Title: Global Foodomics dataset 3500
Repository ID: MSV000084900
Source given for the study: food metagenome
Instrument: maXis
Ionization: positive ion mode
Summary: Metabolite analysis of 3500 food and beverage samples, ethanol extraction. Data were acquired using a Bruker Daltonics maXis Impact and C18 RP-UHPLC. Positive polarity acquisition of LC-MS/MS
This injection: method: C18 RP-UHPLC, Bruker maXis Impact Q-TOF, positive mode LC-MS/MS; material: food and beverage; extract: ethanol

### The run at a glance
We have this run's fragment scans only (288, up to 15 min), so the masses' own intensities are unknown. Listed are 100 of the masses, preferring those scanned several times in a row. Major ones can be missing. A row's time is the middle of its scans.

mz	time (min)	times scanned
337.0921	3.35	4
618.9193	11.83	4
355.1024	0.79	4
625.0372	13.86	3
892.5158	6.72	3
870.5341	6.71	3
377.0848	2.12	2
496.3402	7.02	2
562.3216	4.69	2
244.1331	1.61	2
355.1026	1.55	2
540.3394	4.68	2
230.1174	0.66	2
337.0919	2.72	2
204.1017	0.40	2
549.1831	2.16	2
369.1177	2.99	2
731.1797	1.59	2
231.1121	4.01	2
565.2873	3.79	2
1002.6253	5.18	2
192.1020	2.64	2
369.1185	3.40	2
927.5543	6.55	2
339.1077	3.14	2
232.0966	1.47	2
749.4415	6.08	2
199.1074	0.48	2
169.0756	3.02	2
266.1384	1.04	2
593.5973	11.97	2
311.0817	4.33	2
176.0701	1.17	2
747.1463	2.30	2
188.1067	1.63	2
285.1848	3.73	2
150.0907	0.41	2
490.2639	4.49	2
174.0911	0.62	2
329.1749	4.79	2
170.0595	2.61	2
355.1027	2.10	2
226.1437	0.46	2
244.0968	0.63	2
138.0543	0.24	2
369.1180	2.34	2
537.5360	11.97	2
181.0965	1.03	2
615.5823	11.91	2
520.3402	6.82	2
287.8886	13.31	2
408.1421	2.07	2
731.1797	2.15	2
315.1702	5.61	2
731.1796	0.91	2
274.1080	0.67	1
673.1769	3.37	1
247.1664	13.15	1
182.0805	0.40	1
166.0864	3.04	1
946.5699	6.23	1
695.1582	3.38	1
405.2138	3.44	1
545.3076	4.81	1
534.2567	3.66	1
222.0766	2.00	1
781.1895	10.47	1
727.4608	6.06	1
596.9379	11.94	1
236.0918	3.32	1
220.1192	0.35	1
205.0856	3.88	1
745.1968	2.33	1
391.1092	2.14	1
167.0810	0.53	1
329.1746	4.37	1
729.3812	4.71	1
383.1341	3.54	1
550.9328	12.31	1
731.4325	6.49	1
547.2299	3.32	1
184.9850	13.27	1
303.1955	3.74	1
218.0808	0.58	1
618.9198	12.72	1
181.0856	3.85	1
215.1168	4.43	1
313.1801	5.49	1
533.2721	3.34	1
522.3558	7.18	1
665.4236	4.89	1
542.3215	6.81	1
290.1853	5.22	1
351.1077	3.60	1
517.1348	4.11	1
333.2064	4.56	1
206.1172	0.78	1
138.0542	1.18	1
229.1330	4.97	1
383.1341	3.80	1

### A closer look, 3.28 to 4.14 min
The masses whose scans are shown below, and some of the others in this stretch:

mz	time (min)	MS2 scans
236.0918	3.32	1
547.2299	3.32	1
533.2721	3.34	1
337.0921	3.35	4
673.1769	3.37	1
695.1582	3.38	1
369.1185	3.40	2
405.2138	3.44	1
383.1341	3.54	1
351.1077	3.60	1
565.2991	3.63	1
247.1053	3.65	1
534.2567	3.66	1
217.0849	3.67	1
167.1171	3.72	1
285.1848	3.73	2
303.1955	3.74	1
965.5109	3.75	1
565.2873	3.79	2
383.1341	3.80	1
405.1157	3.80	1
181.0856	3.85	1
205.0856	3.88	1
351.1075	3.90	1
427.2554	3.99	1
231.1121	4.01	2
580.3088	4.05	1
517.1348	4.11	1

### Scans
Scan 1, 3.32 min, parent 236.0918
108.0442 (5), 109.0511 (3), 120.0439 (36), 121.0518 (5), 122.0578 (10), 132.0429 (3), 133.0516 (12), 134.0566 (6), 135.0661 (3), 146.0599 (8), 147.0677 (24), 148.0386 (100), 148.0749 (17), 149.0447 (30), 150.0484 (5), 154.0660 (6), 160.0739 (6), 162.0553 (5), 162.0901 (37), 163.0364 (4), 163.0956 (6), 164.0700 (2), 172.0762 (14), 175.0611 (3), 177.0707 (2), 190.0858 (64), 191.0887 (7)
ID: Ion C12H14NO4+, likely [M+H]+ of C12H13NO4; structure open.
Annotated peaks:
- 108.0442: C6H6NO+
- 120.0439: C7H6NO+
- 133.0516: C8H7NO+•
- 146.0599: C9H8NO+
- 147.0677: C9H9NO+•
- 148.0386: C8H6NO2+
- 148.0749: C9H10NO+
- 160.0739: C10H10NO+
- 162.0553: C9H8NO2+
- 162.0901: C10H12NO+
- 172.0762: C11H10NO+
- 190.0858: C11H12NO2+

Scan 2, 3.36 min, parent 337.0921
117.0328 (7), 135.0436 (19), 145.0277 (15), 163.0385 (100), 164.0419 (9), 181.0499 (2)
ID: Ion C16H17O8+, likely [M+H]+ of C16H16O8; structure open.
Annotated peaks:
- 117.0328: C8H5O+
- 135.0436: C8H7O2+
- 145.0277: C9H5O2+
- 163.0385: C9H7O3+
Ranked candidates for C16H16O8 [M+H]+:
- Dactylifric acid, O=C(C=Cc1ccc(O)c(O)c1)OC1C=C(C(=O)O)CC(O)C1O 0.14
- 3-Caffeoylquinic acid lactone, O=C(C=Cc1ccc(O)c(O)c1)OC1CC2(O)CC(OC2=O)C1O 0.09
- 4-o-caffeoylshikimic acid, O=C(C=Cc1ccc(O)c(O)c1)OC1C(O)C=C(C(=O)O)CC1O 0.07
- O=C(C=Cc1ccc(O)c(O)c1)OC12CC(O)C(O)C(C1)OC2=O 0.05
- not listed 0.65

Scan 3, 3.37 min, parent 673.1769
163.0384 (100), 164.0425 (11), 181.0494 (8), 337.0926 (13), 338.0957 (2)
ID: Elutes with scan 2, and the two masses fit one molecule, C16H16O8, as [M+H]+ there and [2M+H]+ here. The ion is then C32H33O16+.
Annotated peaks:
- 163.0384: C9H7O3+
- 181.0494: C9H9O4+
- 337.0926: C16H17O8+

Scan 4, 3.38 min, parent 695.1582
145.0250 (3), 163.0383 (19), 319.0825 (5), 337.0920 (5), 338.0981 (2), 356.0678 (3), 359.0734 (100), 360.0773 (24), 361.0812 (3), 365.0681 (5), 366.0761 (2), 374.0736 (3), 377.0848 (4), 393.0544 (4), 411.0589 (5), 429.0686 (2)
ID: Appears at about the same time as scan 2, and the two masses fit one molecule, C16H16O8, as [M+H]+ there and [2M+Na]+ here. So this ion is probably C32H32NaO16+.
Annotated peaks:
- 163.0383: C9H7O3+
- 337.0920: C16H17O8+

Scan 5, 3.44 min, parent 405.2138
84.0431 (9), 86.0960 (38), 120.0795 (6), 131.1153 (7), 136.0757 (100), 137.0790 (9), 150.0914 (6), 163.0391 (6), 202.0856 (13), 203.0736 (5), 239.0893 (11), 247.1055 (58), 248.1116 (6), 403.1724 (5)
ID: Ion C20H29N4O5+, likely [M+H]+ of C20H28N4O5; structure open.
Annotated peaks:
- 84.0431: C4H6NO+
- 86.0960: C5H12N+
- 120.0795: C8H10N+
- 136.0757: C8H10NO+
- 150.0914: C9H12NO+
- 163.0391: C9H7O3+
- 202.0856: C12H12NO2+
- 239.0893: C12H15O5+
- 247.1055: C13H15N2O3+

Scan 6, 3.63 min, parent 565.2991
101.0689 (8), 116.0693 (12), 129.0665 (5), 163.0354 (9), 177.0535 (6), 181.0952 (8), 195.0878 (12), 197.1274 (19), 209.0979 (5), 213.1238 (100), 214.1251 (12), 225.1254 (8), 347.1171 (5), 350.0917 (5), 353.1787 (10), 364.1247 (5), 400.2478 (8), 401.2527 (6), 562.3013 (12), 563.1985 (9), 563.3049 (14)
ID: Ion C26H41N6O8+, likely [M+H]+ of C26H40N6O8; structure open.
Annotated peaks:
- 116.0693: C5H10NO2+
- 177.0535: C10H9O3+
- 197.1274: C10H17N2O2+
- 213.1238: C10H17N2O3+
- 225.1254: C16H17O+
- 347.1171: C12H19N4O8+
- 364.1247: C15H18N5O6+
Ranked candidates for C26H40N6O8 [M+H]+:
- CCC(C)C(NC(=O)C1CCC(=O)N1)C(=O)NC(CCC(N)=O)C(=O)N1CCCC1C(=O)N1CCCC1C(=O)O (in silico) 0.06
- CC(C)CC(NC(=O)C1CCC(=O)N1)C(=O)NC(CCC(N)=O)C(=O)N1CCCC1C(=O)N1CCCC1C(=O)O (in silico) 0.04
- not listed 0.90

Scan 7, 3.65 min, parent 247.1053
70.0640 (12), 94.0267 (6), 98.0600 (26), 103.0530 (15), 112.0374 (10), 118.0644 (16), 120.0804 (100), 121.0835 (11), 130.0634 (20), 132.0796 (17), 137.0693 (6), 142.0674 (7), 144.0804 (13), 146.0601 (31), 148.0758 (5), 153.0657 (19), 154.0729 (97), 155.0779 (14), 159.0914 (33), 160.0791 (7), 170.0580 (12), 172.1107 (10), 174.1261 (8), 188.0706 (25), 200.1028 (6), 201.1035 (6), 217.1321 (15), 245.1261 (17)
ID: Best structure, with high confidence: N-Acetyltryptophan, CC(=O)NC(Cc1c[nH]c2ccccc12)C(=O)O (C13H14N2O3, [M+H]+). Likely class: Carboxylic acids and derivatives.
Annotated peaks:
- 70.0640: C4H8N+
- 98.0600: C5H8NO+
- 103.0530: C8H7+
- 118.0644: C8H8N+
- 120.0804: C8H10N+
- 130.0634: C9H8N+ indolylmethyl (quinolinium)
- 132.0796: C9H10N+
- 137.0693: C7H9N2O+
- 144.0804: C10H10N+
- 146.0601: C9H8NO+
- 148.0758: C9H10NO+
- 153.0657: C7H9N2O2+
- 154.0729: C7H10N2O2+•
- 159.0914: C10H11N2+ tryptophan immonium
- 172.1107: C12H14N+
- 188.0706: C11H10NO2+
Ranked candidates for C13H14N2O3 [M+H]+:
- N-Acetyltryptophan, CC(=O)NC(Cc1c[nH]c2ccccc12)C(=O)O 0.94
- not listed 0.06

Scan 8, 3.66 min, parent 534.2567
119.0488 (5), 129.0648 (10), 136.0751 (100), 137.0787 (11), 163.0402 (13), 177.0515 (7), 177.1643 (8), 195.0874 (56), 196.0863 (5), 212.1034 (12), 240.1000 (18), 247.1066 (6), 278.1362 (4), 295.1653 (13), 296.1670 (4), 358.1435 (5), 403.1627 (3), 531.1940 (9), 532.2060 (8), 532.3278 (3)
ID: Ion C25H36N5O8+, likely [M+H]+ of C25H35N5O8; structure open.
Annotated peaks:
- 119.0488: C8H7O+
- 129.0648: C5H9N2O2+
- 136.0751: C8H10NO+
- 195.0874: C8H11N4O2+
- 196.0863: C12H10N3+
- 240.1000: C15H14NO2+
- 247.1066: C13H15N2O3+
- 295.1653: C15H23N2O4+
- 358.1435: C23H20NO3+
Ranked candidates for C25H35N5O8 [M+H]+:
- CC(C)CC(NC(=O)C(Cc1ccc(O)cc1)NC(=O)C(CCC(N)=O)NC(=O)C1CCC(=O)N1)C(=O)O (in silico) 0.11
- CCC(C)C(NC(=O)C(Cc1ccc(O)cc1)NC(=O)C(CCC(N)=O)NC(=O)C1CCC(=O)N1)C(=O)O (in silico) 0.06
- not listed 0.83

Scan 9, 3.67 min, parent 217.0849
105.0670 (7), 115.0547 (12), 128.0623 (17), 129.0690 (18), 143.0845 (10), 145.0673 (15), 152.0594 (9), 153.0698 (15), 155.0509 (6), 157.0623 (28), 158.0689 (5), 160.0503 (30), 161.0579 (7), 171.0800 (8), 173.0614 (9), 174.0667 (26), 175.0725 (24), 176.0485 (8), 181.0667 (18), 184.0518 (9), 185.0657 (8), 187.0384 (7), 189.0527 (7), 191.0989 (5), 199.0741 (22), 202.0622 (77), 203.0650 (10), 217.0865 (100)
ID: Composition C13H13O3+; not identified further.
Annotated peaks:
- 115.0547: C9H7+
- 128.0623: C10H8+•
- 129.0690: C10H9+
- 143.0845: C11H11+
- 153.0698: C12H9+
- 160.0503: C10H8O2+•
- 161.0579: C10H9O2+
- 171.0800: C12H11O+
- 174.0667: C11H10O2+•
- 184.0518: C12H8O2+•
- 187.0384: C11H7O3+
- 189.0527: C11H9O3+
- 199.0741: C13H11O2+
- 202.0622: C12H10O3+•
- 217.0865: precursor

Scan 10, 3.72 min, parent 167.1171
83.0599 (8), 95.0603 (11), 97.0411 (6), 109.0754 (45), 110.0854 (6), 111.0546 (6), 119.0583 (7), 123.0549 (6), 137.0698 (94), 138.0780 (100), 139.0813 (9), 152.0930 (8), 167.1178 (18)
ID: Ion C9H15N2O+, likely [M+H]+ of C9H14N2O; structure open.
Annotated peaks:
- 83.0599: C4H7N2+
- 95.0603: C5H7N2+
- 109.0754: C6H9N2+
- 111.0546: C5H7N2O+
- 123.0549: C6H7N2O+
- 137.0698: C7H9N2O+
- 138.0780: C7H10N2O+•
- 167.1178: precursor
Ranked candidates for C9H14N2O [M+H]+:
- CCC(C)c1nccnc1OC 0.49
- not listed 0.51

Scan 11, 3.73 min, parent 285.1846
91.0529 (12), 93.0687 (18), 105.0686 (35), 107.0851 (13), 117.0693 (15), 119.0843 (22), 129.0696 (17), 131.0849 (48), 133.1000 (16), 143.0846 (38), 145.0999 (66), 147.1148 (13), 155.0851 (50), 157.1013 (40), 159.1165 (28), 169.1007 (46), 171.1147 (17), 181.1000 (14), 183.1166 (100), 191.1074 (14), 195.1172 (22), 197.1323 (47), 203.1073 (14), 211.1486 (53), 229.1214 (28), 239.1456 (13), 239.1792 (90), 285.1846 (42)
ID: Composition C19H25O2+; not identified further.
Annotated peaks:
- 91.0529: C7H7+
- 93.0687: C7H9+
- 105.0686: C8H9+
- 107.0851: C8H11+
- 117.0693: C9H9+
- 119.0843: C9H11+
- 129.0696: C10H9+
- 131.0849: C10H11+
- 133.1000: C10H13+
- 143.0846: C11H11+
- 145.0999: C11H13+
- 155.0851: C12H11+
- 157.1013: C12H13+
- 159.1165: C12H15+
- 169.1007: C13H13+
- 181.1000: C14H13+
- 183.1166: C14H15+
- 195.1172: C15H15+
- 197.1323: C15H17+
- 211.1486: C16H19+
- 229.1214: C15H17O2+
- 239.1792: C18H23+
- 285.1846: precursor

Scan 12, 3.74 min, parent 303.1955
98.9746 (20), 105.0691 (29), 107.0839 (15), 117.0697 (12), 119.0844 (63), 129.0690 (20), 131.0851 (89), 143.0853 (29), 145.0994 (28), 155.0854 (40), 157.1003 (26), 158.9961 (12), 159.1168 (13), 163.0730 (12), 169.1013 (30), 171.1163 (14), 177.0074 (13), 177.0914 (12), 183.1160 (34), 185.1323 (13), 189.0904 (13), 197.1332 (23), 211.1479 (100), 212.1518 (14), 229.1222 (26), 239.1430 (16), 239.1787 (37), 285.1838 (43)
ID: Composition C19H27O3+; not identified further.
Annotated peaks:
- 105.0691: C8H9+
- 107.0839: C8H11+
- 117.0697: C9H9+
- 119.0844: C9H11+
- 129.0690: C10H9+
- 131.0851: C10H11+
- 143.0853: C11H11+
- 145.0994: C11H13+
- 155.0854: C12H11+
- 157.1003: C12H13+
- 159.1168: C12H15+
- 169.1013: C13H13+
- 171.1163: C13H15+
- 177.0914: C11H13O2+
- 183.1160: C14H15+
- 185.1323: C14H17+
- 189.0904: C12H13O2+
- 211.1479: C16H19+
- 229.1222: C15H17O2+
- 239.1430: C17H19O+
- 239.1787: C18H23+
- 285.1838: C19H25O2+

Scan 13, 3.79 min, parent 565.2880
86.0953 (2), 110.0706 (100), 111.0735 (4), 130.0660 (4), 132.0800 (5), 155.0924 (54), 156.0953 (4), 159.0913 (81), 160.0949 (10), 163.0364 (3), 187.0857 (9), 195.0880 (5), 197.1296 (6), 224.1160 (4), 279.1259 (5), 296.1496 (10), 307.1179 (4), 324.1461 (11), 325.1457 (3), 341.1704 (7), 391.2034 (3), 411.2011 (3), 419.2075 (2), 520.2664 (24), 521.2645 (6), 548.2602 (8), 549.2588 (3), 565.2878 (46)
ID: Ion C28H37N8O5+, likely [M+H]+ of C28H36N8O5; structure open.
Annotated peaks:
- 110.0706: C5H8N3+
- 132.0800: C9H10N+
- 155.0924: C6H11N4O+
- 159.0913: C10H11N2+
- 187.0857: C11H11N2O+
- 224.1160: C14H14N3+
- 341.1704: C17H21N6O2+
- 520.2664: C27H34N7O4+
- 548.2602: C28H34N7O5+
- 565.2878: precursor
Ranked candidates for C28H36N8O5 [M+H]+:
- CC(C)CC(NC(=O)C1CCC(=O)N1)C(=O)NC(Cc1c[nH]c2ccccc12)C(=O)NC(Cc1cnc[nH]1)C(N)=O (in silico) 0.12
- CCC(C)C(NC(=O)C1CCC(=O)N1)C(=O)NC(Cc1c[nH]c2ccccc12)C(=O)NC(Cc1cnc[nH]1)C(N)=O (in silico) 0.06
- not listed 0.82

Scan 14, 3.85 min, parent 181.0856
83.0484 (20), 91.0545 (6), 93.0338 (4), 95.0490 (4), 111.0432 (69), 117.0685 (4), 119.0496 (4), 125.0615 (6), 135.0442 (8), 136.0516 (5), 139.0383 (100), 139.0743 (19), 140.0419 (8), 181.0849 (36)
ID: Ion C10H13O3+, likely [M+H]+ of C10H12O3; structure open.
Annotated peaks:
- 83.0484: C5H7O+
- 91.0545: C7H7+
- 95.0490: C6H7O+
- 111.0432: C6H7O2+
- 117.0685: C9H9+
- 119.0496: C8H7O+
- 135.0442: C8H7O2+
- 139.0383: C7H7O3+
- 139.0743: C8H11O2+
- 181.0849: precursor

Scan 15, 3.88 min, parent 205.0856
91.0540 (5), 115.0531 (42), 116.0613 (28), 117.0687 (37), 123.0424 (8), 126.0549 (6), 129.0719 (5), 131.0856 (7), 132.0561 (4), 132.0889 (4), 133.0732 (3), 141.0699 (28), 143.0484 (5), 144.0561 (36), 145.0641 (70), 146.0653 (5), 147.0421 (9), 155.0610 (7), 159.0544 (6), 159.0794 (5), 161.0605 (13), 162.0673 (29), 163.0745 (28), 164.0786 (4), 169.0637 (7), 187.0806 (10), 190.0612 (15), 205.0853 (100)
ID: Composition C12H13O3+; not identified further.
Annotated peaks:
- 91.0540: C7H7+
- 115.0531: C9H7+
- 116.0613: C9H8+•
- 117.0687: C9H9+
- 123.0424: C7H7O2+
- 131.0856: C10H11+
- 141.0699: C11H9+
- 143.0484: C10H7O+
- 144.0561: C10H8O+•
- 145.0641: C10H9O+
- 159.0794: C11H11O+
- 162.0673: C10H10O2+•
- 163.0745: C10H11O2+
- 169.0637: C12H9O+
- 190.0612: C11H10O3+•

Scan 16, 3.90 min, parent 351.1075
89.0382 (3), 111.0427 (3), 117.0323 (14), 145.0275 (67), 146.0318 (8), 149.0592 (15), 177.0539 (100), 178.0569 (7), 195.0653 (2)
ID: Composition C17H19O8+; not identified further.
Annotated peaks:
- 117.0323: C8H5O+
- 145.0275: C9H5O2+
- 149.0592: C9H9O2+
- 177.0539: C10H9O3+

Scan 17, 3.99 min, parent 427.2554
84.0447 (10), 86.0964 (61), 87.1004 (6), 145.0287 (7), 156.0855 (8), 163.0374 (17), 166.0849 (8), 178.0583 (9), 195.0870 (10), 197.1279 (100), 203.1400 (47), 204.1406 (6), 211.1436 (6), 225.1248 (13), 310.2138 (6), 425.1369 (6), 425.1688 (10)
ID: Ion C20H35N4O6+, likely [M+H]+ of C20H34N4O6; structure open.
Annotated peaks:
- 84.0447: C4H6NO+
- 86.0964: C5H12N+
- 145.0287: C9H5O2+
- 163.0374: C9H7O3+
- 166.0849: C9H12NO2+
- 195.0870: C8H11N4O2+
- 197.1279: C10H17N2O2+
- 203.1400: C12H17N3+•
- 211.1436: C11H19N2O2+
Ranked candidates for C20H34N4O6 [M+H]+:
- CC(C)CC(NC(=O)C(CC(C)C)NC(=O)C1CCC(=O)N1)C(=O)NC(C)C(=O)O (in silico) 0.07
- CCC(C)C(NC(=O)C1CCC(=O)N1)C(=O)NC(C(=O)NC(C)C(=O)O)C(C)CC (in silico) 0.05
- CCC(C)C(NC(=O)C1CCC(=O)N1)C(=O)NC(CC(C)C)C(=O)NC(C)C(=O)O (in silico) 0.03
- not listed 0.85

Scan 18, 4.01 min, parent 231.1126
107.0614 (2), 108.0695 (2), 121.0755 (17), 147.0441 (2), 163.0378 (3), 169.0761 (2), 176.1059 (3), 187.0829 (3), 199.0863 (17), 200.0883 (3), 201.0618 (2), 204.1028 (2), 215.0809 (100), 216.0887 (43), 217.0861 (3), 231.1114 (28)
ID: Ion C13H15N2O2+, likely [M+H]+ of C13H14N2O2; structure open.
Annotated peaks:
- 121.0755: C7H9N2+
- 199.0863: C12H11N2O+
- 215.0809: C12H11N2O2+
- 216.0887: C12H12N2O2+•
- 231.1114: precursor
Ranked candidates for C13H14N2O2 [M+H]+:
- 2-methoxy-4-[(E)-2-(5-methyl-1H-pyrazol-3-yl)ethenyl]phenol, COc1cc(C=Cc2cc(C)[nH]n2)ccc1O 0.08
- 3-methoxy-4-[(E)-2-(5-methyl-1H-pyrazol-3-yl)ethenyl]phenol, COc1cc(O)ccc1C=Cc1cc(C)[nH]n1 0.05
- 2-methoxy-5-[2-(5-methyl-1H-pyrazol-3-yl)ethenyl]phenol, COc1ccc(C=Cc2cc(C)[nH]n2)cc1O 0.04
- not listed 0.83

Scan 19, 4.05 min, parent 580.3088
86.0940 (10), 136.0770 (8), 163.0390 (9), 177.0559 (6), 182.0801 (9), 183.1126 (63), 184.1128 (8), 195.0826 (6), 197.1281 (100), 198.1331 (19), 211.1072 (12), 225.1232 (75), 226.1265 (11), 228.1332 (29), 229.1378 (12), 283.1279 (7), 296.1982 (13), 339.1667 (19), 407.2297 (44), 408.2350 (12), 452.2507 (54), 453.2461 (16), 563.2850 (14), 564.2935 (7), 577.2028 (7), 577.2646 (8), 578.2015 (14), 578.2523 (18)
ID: Ion formula probably C29H43N5NaO6+. This ion alone may not settle the call.
Annotated peaks:
- 163.0390: C9H7O3+
- 182.0801: C9H12NO3+
- 228.1332: C10H18N3O3+
- 563.2850: C29H40N4NaO6+

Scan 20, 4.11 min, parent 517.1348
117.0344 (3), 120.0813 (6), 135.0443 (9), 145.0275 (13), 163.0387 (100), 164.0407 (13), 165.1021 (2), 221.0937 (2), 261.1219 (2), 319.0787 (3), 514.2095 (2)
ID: [M+H]+ of C25H24O12: Isochlorogenic acid A, O=C(C=Cc1ccc(O)c(O)c1)OC1CC(O)(C(=O)O)CC(OC(=O)C=Cc2ccc(O)c(O)c2)C1O, or an isomer much like it.
Annotated peaks:
- 135.0443: C8H7O2+
- 145.0275: C9H5O2+
- 163.0387: C9H7O3+
Ranked candidates for C25H24O12 [M+H]+:
- Isochlorogenic acid A, O=C(C=Cc1ccc(O)c(O)c1)OC1CC(O)(C(=O)O)CC(OC(=O)C=Cc2ccc(O)c(O)c2)C1O 0.41
- 3,4-di-O-caffeoylquinic acid, O=C(C=Cc1ccc(O)c(O)c1)OC1CC(O)(C(=O)O)CC(O)C1OC(=O)C=Cc1ccc(O)c(O)c1 0.17
- Cynarin, O=C(C=Cc1ccc(O)c(O)c1)OC1CC(OC(=O)C=Cc2ccc(O)c(O)c2)(C(=O)O)CC(O)C1O 0.13
- 1,4-Dicaffeoylquinic acid, O=C(C=Cc1ccc(O)c(O)c1)OC1C(O)CC(OC(=O)C=Cc2ccc(O)c(O)c2)(C(=O)O)CC1O 0.06
- not listed 0.23

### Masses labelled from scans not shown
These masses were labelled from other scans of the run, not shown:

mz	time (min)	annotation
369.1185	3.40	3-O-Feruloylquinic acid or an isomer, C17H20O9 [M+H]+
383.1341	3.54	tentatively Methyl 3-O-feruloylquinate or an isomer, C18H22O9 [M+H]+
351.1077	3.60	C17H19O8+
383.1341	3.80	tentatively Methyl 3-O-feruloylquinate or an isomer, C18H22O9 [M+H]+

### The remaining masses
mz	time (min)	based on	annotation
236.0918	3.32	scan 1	probably C12H13NO4 [M+H]+
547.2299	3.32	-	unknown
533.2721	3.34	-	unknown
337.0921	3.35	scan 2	probably C16H16O8 [M+H]+
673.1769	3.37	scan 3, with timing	probably [2M+H]+ of the molecule that gives 337.0921 (C16H16O8)
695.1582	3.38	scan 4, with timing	probably [2M+Na]+ of the molecule that gives 337.0921 (C16H16O8)
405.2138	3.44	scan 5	probably C20H28N4O5 [M+H]+
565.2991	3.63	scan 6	probably C26H40N6O8 [M+H]+
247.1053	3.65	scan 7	N-Acetyltryptophan, C13H14N2O3 [M+H]+
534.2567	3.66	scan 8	probably C25H35N5O8 [M+H]+
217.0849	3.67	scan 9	C13H13O3+
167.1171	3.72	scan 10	probably C9H14N2O [M+H]+
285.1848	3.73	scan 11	C19H25O2+
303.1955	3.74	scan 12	C19H27O3+
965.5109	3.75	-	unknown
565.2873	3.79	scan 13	probably C28H36N8O5 [M+H]+
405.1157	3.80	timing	probably [M+Na]+ of the molecule that gives 383.1341 (tentatively Methyl 3-O-feruloylquinate or an isomer)
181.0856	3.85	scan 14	probably C10H12O3 [M+H]+
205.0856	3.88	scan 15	C12H13O3+
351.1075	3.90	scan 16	C17H19O8+
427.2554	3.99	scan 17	probably C20H34N4O6 [M+H]+
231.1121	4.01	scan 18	probably C13H14N2O2 [M+H]+
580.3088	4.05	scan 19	tentatively C29H43N5NaO6+
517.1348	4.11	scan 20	Isochlorogenic acid A or an isomer, C25H24O12 [M+H]+

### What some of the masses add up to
- At 3.35 min, 3 masses probably come from one molecule, C16H16O8: 337.0921 [M+H]+, 673.1769 [2M+H]+ and 695.1582 [2M+Na]+.
- At 3.80 min, 2 masses probably come from one molecule, tentatively Methyl 3-O-feruloylquinate or an isomer (C18H22O9): 383.1341 [M+H]+ and 405.1157 [M+Na]+.